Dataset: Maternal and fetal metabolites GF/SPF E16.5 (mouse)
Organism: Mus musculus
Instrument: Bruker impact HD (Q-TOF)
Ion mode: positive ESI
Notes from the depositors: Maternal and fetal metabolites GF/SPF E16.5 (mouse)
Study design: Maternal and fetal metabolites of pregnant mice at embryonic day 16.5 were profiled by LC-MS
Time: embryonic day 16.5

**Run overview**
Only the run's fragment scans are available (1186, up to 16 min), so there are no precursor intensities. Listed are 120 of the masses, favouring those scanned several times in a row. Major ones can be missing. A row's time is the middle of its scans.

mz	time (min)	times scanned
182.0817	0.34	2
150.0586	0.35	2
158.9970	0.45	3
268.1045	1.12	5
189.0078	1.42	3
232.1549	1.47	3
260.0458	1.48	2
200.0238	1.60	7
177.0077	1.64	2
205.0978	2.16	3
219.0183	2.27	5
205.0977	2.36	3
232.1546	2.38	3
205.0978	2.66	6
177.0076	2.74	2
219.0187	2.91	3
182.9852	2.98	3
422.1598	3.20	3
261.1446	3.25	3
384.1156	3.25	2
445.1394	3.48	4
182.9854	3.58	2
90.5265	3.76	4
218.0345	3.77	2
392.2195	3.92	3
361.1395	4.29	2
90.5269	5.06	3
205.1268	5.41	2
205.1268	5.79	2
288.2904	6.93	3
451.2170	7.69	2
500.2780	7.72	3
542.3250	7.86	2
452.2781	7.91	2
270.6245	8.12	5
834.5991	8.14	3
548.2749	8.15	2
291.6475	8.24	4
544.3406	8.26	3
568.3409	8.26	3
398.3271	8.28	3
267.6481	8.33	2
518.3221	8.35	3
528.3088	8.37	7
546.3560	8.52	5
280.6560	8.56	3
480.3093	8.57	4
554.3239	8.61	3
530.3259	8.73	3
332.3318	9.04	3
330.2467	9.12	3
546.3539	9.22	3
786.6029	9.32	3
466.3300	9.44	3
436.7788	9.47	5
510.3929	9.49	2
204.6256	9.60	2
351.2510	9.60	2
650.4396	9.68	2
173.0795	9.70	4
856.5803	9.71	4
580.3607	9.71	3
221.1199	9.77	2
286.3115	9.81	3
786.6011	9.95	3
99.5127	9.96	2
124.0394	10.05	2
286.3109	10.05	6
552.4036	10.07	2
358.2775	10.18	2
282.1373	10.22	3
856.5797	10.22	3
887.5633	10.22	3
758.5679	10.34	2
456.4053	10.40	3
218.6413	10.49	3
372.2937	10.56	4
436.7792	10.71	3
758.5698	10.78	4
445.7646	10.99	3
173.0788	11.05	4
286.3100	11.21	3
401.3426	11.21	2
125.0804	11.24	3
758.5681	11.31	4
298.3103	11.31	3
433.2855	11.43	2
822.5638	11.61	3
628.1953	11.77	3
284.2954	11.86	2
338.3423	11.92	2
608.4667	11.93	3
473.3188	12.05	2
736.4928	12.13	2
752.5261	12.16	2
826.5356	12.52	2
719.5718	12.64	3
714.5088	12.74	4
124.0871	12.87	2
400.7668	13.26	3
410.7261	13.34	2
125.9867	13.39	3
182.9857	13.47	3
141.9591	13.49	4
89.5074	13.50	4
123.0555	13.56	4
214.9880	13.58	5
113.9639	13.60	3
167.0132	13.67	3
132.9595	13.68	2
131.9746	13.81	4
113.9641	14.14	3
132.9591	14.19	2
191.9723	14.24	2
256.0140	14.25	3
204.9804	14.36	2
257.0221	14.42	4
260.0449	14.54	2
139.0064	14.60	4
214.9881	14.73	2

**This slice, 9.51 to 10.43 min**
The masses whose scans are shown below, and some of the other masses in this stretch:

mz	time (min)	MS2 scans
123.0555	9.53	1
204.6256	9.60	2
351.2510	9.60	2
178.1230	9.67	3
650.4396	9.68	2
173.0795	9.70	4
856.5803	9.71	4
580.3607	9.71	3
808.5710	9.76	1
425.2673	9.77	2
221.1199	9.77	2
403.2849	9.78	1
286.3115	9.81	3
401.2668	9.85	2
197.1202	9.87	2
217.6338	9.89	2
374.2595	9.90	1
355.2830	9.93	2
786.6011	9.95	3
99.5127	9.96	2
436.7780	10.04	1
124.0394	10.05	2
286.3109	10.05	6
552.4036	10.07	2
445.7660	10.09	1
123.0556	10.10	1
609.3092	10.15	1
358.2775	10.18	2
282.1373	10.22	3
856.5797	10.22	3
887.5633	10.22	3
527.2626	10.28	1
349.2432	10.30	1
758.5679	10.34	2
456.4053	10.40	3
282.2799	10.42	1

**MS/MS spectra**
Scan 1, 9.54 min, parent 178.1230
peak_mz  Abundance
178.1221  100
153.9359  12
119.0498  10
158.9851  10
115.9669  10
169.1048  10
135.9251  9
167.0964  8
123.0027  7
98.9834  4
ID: Ion formula C11H16NO+; adduct and structure open. A better scan would help confirm this.

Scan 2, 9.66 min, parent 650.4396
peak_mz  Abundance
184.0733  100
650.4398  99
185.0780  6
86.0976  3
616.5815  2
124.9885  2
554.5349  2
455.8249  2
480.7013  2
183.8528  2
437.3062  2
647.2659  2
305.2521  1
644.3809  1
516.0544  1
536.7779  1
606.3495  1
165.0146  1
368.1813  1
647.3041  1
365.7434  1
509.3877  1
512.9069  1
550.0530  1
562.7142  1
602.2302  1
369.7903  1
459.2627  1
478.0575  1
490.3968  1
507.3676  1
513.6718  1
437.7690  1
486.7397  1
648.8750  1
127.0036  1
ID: A weak lead: PC 25:1;O, C33H64NO9P, [M+H]+. A better scan would help confirm this. Confidence 0.69.
Peak formulas, by exact mass:
  184.0733 = C5H15NO4P+
  650.4398 = C33H65NO9P+ precursor

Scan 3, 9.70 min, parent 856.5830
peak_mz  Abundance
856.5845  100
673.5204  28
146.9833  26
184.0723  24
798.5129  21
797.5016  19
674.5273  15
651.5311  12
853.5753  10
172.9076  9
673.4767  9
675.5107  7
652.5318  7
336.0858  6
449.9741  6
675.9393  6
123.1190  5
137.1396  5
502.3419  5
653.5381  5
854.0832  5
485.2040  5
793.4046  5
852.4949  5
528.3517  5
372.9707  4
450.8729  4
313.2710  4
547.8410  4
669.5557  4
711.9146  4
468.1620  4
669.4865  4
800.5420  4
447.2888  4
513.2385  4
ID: Probably PC 40:6, C48H84NO8P, as [M+Na]+.

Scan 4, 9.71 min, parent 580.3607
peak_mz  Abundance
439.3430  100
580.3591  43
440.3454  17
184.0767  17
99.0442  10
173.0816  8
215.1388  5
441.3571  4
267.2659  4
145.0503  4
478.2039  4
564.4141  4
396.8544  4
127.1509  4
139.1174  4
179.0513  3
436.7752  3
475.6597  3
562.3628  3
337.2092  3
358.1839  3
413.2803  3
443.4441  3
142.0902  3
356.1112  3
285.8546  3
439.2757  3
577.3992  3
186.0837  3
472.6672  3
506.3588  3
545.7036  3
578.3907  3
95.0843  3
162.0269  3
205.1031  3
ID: Best ion formula, uncertain: C28H55NO9P+. Confidence 0.80.
Peak formulas, by exact mass:
  99.0442 = C5H7O2+
  173.0816 = C8H13O4+
  184.0767 = C12H10NO+
  439.3430 = C26H47O5+
  580.3591 = C28H55NO9P+ precursor

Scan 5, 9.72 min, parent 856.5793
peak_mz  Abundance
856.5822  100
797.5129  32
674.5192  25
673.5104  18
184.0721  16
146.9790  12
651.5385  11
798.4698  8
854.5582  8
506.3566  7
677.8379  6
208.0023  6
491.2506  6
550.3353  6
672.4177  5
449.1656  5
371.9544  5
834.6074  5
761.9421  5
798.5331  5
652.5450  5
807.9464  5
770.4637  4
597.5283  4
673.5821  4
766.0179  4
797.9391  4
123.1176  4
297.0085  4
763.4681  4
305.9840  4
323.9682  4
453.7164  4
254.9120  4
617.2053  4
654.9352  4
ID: Best ion formula, uncertain: C48H84NNaO8P+. A better scan would help confirm this.

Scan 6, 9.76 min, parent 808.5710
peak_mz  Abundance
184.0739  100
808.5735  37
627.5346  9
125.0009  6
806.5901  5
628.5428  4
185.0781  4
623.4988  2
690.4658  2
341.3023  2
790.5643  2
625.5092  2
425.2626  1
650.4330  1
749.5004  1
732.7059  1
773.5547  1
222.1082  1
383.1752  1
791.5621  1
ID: Ion C42H83NO11P+, likely [M+H]+ of C42H82NO11P; structure open. Confidence 0.85. Class: Glycerophospholipids.
Peak formulas, by exact mass:
  125.0009 = C2H6O4P+
  184.0739 = C5H15NO4P+
  627.5346 = C41H71O4+
  628.5428 = C37H75NO4P+
  808.5735 = C42H83NO11P+ precursor

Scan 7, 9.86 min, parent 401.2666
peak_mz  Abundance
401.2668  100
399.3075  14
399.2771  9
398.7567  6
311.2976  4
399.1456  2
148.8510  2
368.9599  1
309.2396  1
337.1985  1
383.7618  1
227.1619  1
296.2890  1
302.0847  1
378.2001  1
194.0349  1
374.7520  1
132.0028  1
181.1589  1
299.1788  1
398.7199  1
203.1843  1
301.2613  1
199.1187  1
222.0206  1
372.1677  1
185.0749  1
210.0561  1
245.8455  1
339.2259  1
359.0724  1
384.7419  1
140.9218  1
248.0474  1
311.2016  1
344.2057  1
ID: Best ion formula, uncertain: C23H38NaO4+. Another ion of the same compound would help confirm this.

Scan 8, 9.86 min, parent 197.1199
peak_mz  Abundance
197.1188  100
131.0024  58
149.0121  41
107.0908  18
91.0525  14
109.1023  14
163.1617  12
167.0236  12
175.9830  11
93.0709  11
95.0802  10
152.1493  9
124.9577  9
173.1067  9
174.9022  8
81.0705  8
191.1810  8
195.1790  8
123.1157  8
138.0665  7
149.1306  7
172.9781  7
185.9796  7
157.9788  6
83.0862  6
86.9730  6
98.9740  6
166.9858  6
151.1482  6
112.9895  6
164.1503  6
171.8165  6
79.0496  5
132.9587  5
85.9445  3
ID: Not annotated.

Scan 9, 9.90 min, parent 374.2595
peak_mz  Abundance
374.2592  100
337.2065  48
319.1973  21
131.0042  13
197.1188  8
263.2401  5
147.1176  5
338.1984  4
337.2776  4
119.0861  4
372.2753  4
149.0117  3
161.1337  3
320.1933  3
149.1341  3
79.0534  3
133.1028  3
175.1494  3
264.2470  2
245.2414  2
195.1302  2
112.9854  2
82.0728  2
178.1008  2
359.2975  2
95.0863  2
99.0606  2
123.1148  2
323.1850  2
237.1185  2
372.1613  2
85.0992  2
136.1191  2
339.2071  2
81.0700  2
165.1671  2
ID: Unassigned.

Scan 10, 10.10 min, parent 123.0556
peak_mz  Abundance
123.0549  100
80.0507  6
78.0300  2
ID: Ion C6H7N2O+, likely [M+H]+ of C6H6N2O; structure open. A better scan would help confirm this. Confidence 0.84.
Peak formulas, by exact mass:
  80.0507 = C5H6N+ (loss of HNCO)
  123.0549 = C6H7N2O+ precursor
Possible structures for C6H6N2O [M+H]+ (probability):
  Nicotinamide, NC(=O)c1cccnc1: 39%
  Isonicotinamide, NC(=O)c1ccncc1: 9%
  4H-pyrrolo[1,2-e][1,2,5]oxadiazine, C1=NOc2cccn2C1: 5%
  other: 47%

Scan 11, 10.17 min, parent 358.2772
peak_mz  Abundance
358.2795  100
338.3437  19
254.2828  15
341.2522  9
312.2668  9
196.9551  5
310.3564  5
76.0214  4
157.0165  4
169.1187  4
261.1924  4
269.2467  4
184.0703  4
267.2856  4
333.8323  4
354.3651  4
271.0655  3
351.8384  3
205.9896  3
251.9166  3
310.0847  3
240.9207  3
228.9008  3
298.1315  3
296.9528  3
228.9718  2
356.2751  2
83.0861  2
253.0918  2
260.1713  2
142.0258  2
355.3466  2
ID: Precursor loses NH3 to 341.2522.

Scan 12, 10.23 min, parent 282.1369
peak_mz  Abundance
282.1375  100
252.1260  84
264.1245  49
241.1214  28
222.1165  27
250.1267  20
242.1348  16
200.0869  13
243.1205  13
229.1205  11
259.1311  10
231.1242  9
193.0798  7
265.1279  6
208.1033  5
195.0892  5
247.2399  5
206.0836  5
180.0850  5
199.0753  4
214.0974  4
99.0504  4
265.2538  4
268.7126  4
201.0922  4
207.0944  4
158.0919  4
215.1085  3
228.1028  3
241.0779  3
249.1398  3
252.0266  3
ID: Precursor loses CH2O to 252.1260, C2H4O2 to 222.1165.

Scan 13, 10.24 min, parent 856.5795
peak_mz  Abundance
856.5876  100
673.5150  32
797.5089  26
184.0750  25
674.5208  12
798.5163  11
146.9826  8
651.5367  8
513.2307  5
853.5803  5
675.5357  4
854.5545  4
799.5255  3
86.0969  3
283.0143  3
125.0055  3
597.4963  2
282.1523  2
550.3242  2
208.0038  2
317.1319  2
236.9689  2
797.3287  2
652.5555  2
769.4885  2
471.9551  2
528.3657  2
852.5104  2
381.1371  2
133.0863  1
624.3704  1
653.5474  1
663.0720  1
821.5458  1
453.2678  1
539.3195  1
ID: Ion C48H84NNaO8P+, likely [M+Na]+ of C48H84NO8P; structure open. Confidence 0.89. Class: Glycerophospholipids.
Peak formulas, by exact mass:
  86.0969 = C5H12N+
  146.9826 = C2H5NaO4P+
  624.3704 = C33H55NO8P+
  797.5089 = C45H75NaO8P+ (loss of C3H9N)
  799.5255 = C45H77NaO8P+ (loss of C3H7N)
  856.5876 = C48H84NNaO8P+ precursor

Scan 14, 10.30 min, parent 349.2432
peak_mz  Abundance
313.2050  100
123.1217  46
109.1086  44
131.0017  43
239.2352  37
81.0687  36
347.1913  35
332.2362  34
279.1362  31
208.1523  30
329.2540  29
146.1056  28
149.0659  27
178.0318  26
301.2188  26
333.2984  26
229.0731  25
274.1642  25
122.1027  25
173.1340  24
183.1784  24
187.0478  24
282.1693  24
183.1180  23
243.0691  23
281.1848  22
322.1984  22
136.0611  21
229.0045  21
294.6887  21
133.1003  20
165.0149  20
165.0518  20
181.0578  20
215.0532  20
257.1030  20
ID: Unassigned.

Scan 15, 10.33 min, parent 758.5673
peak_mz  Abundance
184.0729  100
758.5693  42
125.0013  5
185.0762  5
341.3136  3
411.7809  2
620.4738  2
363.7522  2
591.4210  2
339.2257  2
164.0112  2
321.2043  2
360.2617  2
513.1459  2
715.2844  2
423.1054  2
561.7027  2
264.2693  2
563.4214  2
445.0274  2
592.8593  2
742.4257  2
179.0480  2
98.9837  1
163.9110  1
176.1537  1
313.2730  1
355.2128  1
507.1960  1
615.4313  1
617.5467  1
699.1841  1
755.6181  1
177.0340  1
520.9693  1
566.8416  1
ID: PC 34:2, C42H80NO8P, [M+H]+; phosphatidylcholine by its class-specific fragments.

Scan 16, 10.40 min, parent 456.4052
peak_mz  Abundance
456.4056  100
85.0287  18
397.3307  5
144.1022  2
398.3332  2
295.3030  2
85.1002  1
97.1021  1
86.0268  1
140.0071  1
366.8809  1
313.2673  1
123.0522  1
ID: Fragments are those of a acylcarnitine. Mass fits CAR 20:0, C27H53NO4, as [M+H]+.
Peak formulas, by exact mass:
  85.0287 = C4H5O2+
  97.1021 = C7H13+
  144.1022 = C7H14NO2+
  456.4056 = C27H54NO4+ precursor

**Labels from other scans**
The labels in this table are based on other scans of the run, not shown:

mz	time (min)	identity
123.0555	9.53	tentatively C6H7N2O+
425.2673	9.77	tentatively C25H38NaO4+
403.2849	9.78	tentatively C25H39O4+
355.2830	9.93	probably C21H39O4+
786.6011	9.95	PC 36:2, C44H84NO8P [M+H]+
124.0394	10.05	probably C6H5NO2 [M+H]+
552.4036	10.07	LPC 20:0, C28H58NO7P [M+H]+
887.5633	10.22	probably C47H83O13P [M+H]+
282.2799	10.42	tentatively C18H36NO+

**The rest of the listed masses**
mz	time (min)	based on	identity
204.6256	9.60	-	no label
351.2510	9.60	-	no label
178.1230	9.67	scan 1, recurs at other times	probably C11H16NO+ (perhaps background, or a peak's tail)
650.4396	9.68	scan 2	tentatively PC 25:1;O, C33H64NO9P [M+H]+
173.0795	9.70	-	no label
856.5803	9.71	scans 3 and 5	likely PC 40:6, C48H84NO8P [M+Na]+
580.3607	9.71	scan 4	tentatively C28H55NO9P+
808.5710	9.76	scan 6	probably C42H82NO11P [M+H]+
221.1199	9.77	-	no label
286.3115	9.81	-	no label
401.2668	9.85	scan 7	tentatively C23H38NaO4+
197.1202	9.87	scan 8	no label
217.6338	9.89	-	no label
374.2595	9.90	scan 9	no label
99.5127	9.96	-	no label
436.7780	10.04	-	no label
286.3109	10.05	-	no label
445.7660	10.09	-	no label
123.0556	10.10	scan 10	probably C6H6N2O [M+H]+
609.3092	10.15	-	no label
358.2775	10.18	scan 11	no label
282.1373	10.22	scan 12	no label
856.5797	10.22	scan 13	probably C48H84NO8P [M+Na]+
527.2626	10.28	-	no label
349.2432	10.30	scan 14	no label
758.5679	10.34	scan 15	PC 34:2, C42H80NO8P [M+H]+
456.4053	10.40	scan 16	CAR 20:0, C27H53NO4 [M+H]+